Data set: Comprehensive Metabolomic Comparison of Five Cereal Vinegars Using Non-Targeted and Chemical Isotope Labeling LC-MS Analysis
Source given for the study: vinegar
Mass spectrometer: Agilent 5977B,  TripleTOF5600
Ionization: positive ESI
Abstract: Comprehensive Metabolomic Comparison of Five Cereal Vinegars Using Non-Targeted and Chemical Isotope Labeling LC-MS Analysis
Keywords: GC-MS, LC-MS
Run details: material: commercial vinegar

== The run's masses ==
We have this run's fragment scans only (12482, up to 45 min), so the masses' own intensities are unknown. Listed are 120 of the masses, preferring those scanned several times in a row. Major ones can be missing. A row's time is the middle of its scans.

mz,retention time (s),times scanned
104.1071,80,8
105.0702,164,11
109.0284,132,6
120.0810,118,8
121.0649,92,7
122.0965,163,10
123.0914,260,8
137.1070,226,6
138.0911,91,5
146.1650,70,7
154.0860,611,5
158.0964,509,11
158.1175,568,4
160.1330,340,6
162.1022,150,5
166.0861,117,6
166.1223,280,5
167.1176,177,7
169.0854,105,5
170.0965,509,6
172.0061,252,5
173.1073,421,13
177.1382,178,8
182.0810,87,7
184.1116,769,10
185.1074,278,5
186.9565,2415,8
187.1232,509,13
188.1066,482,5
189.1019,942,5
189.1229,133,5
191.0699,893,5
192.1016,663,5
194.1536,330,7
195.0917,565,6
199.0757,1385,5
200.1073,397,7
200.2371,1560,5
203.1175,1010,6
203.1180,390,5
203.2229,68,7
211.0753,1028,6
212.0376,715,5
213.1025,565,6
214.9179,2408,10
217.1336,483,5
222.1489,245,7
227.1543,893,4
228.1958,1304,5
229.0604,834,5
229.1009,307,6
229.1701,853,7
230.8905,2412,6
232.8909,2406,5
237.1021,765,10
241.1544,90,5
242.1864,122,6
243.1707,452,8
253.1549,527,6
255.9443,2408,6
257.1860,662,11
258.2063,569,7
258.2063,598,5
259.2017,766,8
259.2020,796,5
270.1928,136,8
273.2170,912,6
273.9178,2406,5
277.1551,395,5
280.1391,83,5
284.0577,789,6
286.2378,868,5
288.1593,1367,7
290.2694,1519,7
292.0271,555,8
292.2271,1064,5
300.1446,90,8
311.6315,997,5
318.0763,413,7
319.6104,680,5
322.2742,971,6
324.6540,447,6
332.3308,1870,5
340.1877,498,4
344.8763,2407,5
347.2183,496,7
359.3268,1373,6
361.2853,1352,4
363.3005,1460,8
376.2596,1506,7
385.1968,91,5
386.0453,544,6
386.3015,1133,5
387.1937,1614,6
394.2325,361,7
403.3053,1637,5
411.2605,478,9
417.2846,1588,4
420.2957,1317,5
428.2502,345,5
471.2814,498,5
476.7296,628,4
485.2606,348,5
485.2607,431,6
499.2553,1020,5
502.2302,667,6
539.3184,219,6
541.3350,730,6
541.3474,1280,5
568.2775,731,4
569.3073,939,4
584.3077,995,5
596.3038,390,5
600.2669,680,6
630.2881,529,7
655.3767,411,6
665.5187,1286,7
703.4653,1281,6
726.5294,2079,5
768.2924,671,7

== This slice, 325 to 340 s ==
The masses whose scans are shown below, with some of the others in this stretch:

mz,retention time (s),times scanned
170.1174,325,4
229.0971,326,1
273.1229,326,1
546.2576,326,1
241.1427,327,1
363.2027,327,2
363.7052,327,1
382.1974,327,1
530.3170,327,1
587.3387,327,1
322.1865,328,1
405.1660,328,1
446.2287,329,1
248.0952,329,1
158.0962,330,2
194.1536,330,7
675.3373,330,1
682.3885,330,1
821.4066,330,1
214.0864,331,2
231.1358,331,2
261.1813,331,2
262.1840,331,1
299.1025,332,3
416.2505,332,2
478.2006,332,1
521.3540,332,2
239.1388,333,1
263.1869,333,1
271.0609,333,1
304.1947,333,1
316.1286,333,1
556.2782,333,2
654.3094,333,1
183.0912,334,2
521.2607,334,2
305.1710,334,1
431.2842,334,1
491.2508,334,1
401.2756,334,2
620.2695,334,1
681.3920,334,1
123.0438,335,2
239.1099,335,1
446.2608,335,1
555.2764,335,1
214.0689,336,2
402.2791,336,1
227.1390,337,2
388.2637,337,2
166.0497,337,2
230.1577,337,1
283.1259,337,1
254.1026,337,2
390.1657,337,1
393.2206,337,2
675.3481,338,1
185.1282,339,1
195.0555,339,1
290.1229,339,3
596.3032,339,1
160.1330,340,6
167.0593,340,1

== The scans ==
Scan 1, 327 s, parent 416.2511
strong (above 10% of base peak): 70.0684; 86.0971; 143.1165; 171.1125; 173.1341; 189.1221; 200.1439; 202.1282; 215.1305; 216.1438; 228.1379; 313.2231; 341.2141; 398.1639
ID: Ion formula probably C18H34N5O6+. This scan alone may not settle the call.
Annotated peaks:
  86.0971 C5H12N+
  171.1125 C8H15N2O2+
  173.1341 C13H17+
  200.1439 C14H18N+
  215.1305 C12H15N4+
  228.1379 C15H18NO+
  313.2231 C15H29N4O3+

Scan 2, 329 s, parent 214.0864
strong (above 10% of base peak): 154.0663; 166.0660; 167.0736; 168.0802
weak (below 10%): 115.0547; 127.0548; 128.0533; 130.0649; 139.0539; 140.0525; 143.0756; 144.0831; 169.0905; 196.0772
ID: Ion formula C13H12NO2+; adduct and structure open.
Annotated peaks:
  115.0547 C9H7+ loss of C4H5NO2
  127.0548 C10H7+ loss of C3H5NO2
  130.0649 C9H8N+ loss of C4H4O2
  139.0539 C11H7+ loss of C2H5NO2
  154.0663 C11H8N+ loss of C2H4O2
  166.0660 C12H8N+ loss of CH4O2
  167.0736 C12H9N+•
  168.0802 C12H10N+ loss of CH2O2
  196.0772 C13H10NO+ loss of H2O

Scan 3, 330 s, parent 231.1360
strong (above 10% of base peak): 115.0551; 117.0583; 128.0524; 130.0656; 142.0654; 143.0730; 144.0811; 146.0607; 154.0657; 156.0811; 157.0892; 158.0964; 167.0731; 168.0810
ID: Ion formula probably C15H19O2+. This spectrum alone may not be enough to confirm it. Some main peaks are unassigned, so the spectrum may be mixed.

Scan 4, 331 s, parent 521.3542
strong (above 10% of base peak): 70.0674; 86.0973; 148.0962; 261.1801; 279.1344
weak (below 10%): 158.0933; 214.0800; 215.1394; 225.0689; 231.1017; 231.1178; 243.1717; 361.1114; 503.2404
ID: Ion formula probably C24H49N4O8+. Another ion of the same compound would help confirm this.
Annotated peaks:
  86.0973 C5H12N+
  158.0933 C6H12N3O2+
  215.1394 C10H19N2O3+
  231.1017 C14H15O3+
  231.1178 C18H15+
  243.1717 C12H23N2O3+
  261.1801 C12H25N2O4+
  279.1344 C14H19N2O4+

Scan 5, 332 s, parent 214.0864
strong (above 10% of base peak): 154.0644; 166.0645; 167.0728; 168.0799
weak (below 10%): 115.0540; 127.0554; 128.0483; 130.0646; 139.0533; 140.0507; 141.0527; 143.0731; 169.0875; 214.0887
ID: Ion formula C13H12NO2+; adduct and structure open. Another ion of the same compound would help confirm this.

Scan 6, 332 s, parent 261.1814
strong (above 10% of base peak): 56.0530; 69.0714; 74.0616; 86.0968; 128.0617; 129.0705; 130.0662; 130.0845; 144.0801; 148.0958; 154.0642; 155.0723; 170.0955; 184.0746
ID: Fragments with one fitting formula: 86.0968 C5H12N+.

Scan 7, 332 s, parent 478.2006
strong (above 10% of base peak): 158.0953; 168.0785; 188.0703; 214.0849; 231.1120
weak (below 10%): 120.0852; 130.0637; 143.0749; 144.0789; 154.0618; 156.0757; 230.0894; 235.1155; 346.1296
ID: Ranked ion formulas (unconfirmed): C23H32N3O6S+ 0.11.

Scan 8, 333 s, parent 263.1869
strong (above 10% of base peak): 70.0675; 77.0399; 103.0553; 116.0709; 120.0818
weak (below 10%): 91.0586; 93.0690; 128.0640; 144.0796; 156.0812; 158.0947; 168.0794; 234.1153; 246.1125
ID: Fragments with one fitting formula: 120.0818 C8H10N+.

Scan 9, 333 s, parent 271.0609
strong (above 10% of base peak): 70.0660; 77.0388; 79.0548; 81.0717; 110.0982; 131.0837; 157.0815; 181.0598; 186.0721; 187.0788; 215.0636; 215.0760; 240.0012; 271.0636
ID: Fragments with one fitting formula: 77.0388 C6H5+, 70.0660 C4H8N+.

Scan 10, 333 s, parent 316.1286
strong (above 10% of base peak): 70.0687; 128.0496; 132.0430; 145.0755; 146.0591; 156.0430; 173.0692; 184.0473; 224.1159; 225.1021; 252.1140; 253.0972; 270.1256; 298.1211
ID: C16H18N3O4+; most likely C16H17N3O4 as [M+H]+. No structure assigned.
Chance of each structure for C16H17N3O4 [M+H]+:
  Asperochramide D, O=C1NC(CC2(O)C(=O)Nc3ccccc32)C(=O)N2CCCC12 (0.23)
  O=C1C2CC3(O)c4cccc(O)c4NC3N2C(=O)C2CCCN12 (in silico) (0.03)
  other (0.74)
Annotated peaks:
  128.0496 C9H6N+
  145.0755 C9H9N2+
  156.0430 C7H8O4+•
  184.0473 C7H8N2O4+•
  225.1021 C14H13N2O+ loss of C2H5NO3
  252.1140 C15H14N3O+ loss of CH2O2 + H2O
  253.0972 C15H13N2O2+ loss of CH5NO2
  270.1256 C15H16N3O2+ loss of CH2O2
  298.1211 C16H16N3O3+ loss of H2O

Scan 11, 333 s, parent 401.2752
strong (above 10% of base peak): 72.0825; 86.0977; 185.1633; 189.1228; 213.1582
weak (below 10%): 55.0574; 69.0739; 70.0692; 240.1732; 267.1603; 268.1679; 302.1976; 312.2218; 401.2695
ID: Ion formula probably C19H37N4O5+. This spectrum alone may not be enough to confirm it.

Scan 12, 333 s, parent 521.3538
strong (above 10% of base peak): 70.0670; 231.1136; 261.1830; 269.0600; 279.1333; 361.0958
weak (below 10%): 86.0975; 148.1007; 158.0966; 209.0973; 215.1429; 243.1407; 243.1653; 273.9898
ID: Ion formula probably C24H49N4O8+. Another ion of the same compound would help confirm this.
Annotated peaks:
  86.0975 C5H12N+
  158.0966 C11H12N+
  209.0973 C15H13O+
  215.1429 C15H19O+
  231.1136 C13H15N2O2+
  261.1830 C12H25N2O4+
  279.1333 C14H19N2O4+

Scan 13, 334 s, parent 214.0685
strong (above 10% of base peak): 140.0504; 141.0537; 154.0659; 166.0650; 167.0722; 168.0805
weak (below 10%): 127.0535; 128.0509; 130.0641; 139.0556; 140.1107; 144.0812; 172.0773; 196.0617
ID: C13H12NS+ fits the precursor's mass; [M+H]+ of C13H11NS. Structure not assigned.
Annotated peaks:
  127.0535 C10H7+ loss of C3H5NS
  128.0509 C9H6N+ loss of C4H6S
  139.0556 C11H7+ loss of C2H5NS
  140.0504 C10H6N+ loss of C3H6S
  154.0659 C11H8N+ loss of C2H4S
  166.0650 C12H8N+ loss of CH4S
  167.0722 C12H9N+•
  168.0805 C12H10N+ loss of CH2S

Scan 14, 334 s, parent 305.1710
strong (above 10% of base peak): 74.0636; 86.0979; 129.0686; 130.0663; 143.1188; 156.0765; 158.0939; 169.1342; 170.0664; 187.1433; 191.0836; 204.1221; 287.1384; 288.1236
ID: Mass differences fit C6H10O5 to 143.1188. Fragments with one fitting formula: 143.1188 C7H15N2O+, 130.0663 C9H8N+.

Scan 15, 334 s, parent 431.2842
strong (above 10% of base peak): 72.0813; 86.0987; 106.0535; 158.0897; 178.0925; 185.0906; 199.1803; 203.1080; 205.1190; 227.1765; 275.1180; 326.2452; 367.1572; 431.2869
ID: C20H39N4O6+; most likely C20H38N4O6 as [M+H]+. No structure assigned. Class: Polypeptides.
Annotated peaks:
  72.0813 C4H10N+
  106.0535 C6H6N2+•
  199.1803 C11H23N2O+
  203.1080 C13H15O2+
  205.1190 C8H17N2O4+
  227.1765 C12H23N2O2+
  326.2452 C17H32N3O3+
  431.2869 C20H39N4O6+ precursor

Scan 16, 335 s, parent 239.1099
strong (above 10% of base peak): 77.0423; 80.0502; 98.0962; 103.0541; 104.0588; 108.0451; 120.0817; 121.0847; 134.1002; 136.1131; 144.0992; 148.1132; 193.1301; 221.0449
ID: Ion formula C12H16NO4+; adduct and structure open. The selected precursor is its M+1 isotope peak.

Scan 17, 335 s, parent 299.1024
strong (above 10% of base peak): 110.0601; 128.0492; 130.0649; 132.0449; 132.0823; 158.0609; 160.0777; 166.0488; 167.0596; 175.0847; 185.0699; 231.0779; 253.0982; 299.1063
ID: Ion formula C16H15N2O4+; adduct and structure open.
Annotated peaks:
  110.0601 C6H8NO+
  128.0492 C9H6N+
  130.0649 C9H8N+
  132.0449 C8H6NO+
  158.0609 C10H8NO+
  185.0699 C8H11NO4+•
  231.0779 C12H11N2O3+ loss of C4H4O
  253.0982 C15H13N2O2+ loss of CH2O2
  299.1063 C16H15N2O4+ precursor

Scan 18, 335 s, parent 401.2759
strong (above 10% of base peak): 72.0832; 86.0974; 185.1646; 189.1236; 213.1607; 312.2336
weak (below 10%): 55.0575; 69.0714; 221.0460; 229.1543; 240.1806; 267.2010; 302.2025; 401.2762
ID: C19H37N4O5+; most likely C19H36N4O5 as [M+H]+. No structure assigned.
Annotated peaks:
  86.0974 C5H12N+
  185.1646 C10H21N2O+
  189.1236 C8H17N2O3+
  213.1607 C11H21N2O2+
  312.2336 C19H28N4+•
  401.2762 C19H37N4O5+ precursor

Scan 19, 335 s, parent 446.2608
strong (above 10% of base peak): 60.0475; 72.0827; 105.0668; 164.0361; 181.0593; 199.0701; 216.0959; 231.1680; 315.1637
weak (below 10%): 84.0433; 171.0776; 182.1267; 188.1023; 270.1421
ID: C19H36N5O7+; most likely C19H35N5O7 as [M+H]+. No structure assigned. Class: Carboxylic acids and derivatives.
Annotated peaks:
  105.0668 C3H9N2O2+
  171.0776 C7H11N2O3+
  188.1023 C7H14N3O3+
  270.1421 C7H20N5O6+

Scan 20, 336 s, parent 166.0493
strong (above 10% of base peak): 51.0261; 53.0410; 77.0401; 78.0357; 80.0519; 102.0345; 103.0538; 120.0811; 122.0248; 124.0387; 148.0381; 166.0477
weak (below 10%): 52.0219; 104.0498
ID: Mass differences fit H2O to 148.0381, C2H2O to 124.0387, CH2O2 + H2O to 102.0345. Fragments with one fitting formula: 104.0498 C7H6N+, 102.0345 C7H4N+.

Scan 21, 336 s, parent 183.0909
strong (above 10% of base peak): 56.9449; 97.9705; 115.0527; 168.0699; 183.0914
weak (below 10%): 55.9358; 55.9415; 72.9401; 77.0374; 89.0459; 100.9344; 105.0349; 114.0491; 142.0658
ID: Ion formula C12H11N2+; adduct and structure open. This scan alone may not settle the call.

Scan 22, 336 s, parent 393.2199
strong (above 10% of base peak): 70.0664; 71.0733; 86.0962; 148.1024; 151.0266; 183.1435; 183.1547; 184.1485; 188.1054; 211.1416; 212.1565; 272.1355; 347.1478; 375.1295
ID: Ion formula probably C20H30N3O5+. The selected precursor is its M+1 isotope peak.

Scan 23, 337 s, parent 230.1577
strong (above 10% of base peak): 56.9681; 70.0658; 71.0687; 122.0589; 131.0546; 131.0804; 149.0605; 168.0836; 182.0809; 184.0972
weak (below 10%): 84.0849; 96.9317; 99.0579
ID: Ion formula probably C11H21N2O3+. The selected precursor is its M+1 isotope peak.

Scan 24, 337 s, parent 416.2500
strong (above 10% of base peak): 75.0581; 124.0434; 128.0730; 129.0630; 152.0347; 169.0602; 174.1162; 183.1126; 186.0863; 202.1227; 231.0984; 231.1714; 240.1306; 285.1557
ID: Ion formula probably C18H34N5O6+.
Annotated peaks:
  152.0347 C7H6NO3+
  174.1162 C11H14N2+•
  183.1126 C9H15N2O2+
  202.1227 C13H16NO+
  231.0984 C9H15N2O5+
  231.1714 C11H23N2O3+
  240.1306 C6H18N5O5+
  285.1557 C12H21N4O4+

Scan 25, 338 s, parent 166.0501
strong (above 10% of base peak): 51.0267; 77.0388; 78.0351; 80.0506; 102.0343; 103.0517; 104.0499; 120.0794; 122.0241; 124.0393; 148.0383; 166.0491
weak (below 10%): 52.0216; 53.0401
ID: Ion formula C8H8NO3+; adduct and structure open. Class: Pyridines and derivatives. May be an in-source fragment.
Annotated peaks:
  77.0388 C6H5+ loss of C2H3NO3
  78.0351 C5H4N+ loss of C3H4O3
  80.0506 C5H6N+ loss of C3H2O3
  102.0343 C7H4N+ loss of CH2O2 + H2O
  104.0499 C7H6N+ loss of CH2O3
  122.0241 C6H4NO2+ loss of C2H4O
  124.0393 C6H6NO2+ loss of C2H2O
  166.0491 C8H8NO3+ precursor

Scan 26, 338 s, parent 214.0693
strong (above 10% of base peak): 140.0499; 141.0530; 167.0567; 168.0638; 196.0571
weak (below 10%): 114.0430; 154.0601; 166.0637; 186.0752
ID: Ion formula C12H9N2O2+; adduct and structure open. The selected precursor is its M+1 isotope peak.

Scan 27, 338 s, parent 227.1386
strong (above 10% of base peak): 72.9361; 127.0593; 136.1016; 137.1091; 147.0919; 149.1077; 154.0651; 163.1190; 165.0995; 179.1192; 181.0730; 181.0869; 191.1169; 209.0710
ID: Ion formula probably C11H19N2O3+. Some main peaks are unassigned, so the spectrum may be mixed.

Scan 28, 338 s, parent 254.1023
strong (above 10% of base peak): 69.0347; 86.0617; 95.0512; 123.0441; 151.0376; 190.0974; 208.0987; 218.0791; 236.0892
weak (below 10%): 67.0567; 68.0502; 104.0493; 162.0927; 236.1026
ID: Ion formula C12H16NO5+; adduct and structure open. This scan alone may not settle the call.

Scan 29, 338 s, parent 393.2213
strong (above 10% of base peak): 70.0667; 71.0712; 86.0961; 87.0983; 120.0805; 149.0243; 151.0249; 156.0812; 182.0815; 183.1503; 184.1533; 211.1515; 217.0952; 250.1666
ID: Tentatively Pro-Leu-Tyr, CC(C)CC(NC(=O)C1CCCN1)C(=O)NC(Cc1ccc(O)cc1)C(=O)O or a related isomer (C20H29N3O5, [M+H]+). The selected precursor is its M+1 isotope peak.

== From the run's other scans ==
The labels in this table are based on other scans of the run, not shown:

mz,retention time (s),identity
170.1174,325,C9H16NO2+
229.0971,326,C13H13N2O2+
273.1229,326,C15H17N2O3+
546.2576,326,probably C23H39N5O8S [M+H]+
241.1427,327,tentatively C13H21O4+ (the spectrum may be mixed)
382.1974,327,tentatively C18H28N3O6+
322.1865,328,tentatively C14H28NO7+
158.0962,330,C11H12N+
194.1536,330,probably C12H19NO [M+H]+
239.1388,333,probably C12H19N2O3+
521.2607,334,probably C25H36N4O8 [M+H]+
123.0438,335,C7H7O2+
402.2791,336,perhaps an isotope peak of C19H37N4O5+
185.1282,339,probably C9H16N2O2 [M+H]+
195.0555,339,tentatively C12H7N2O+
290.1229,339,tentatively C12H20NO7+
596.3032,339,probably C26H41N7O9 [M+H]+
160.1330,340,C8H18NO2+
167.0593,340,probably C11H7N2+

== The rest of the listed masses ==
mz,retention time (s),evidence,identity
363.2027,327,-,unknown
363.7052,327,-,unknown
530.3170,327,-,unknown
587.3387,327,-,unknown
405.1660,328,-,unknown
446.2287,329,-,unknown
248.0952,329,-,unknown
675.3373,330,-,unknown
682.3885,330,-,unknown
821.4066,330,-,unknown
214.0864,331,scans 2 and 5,C13H12NO2+
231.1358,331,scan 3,tentatively C15H19O2+ (the spectrum may be mixed)
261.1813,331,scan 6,unknown
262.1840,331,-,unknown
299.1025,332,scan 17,C16H15N2O4+
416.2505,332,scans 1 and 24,tentatively C18H34N5O6+
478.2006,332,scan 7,unknown
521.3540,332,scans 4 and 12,tentatively C24H49N4O8+
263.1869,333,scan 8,unknown
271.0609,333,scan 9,unknown
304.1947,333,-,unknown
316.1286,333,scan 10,probably C16H17N3O4 [M+H]+
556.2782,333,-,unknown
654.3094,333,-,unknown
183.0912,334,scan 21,probably C12H11N2+
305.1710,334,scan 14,unknown
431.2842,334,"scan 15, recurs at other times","probably C20H38N4O6 [M+H]+ (perhaps background, or a peak's tail)"
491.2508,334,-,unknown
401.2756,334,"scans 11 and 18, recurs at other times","probably C19H36N4O5 [M+H]+ (perhaps background, or a peak's tail)"
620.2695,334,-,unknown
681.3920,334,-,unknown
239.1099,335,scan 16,perhaps an isotope peak of C12H16NO4+
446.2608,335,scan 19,probably C19H35N5O7 [M+H]+
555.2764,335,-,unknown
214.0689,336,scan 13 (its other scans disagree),probably C13H11NS [M+H]+
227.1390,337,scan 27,tentatively C11H19N2O3+ (the spectrum may be mixed)
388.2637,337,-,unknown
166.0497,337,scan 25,C8H8NO3+
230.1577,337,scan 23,perhaps an isotope peak of C11H21N2O3+
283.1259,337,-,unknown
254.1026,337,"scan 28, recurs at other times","probably C12H16NO5+ (perhaps background, or a peak's tail)"
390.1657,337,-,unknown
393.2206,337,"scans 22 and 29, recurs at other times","perhaps an isotope peak of C20H30N3O5+ (perhaps background, or a peak's tail)"
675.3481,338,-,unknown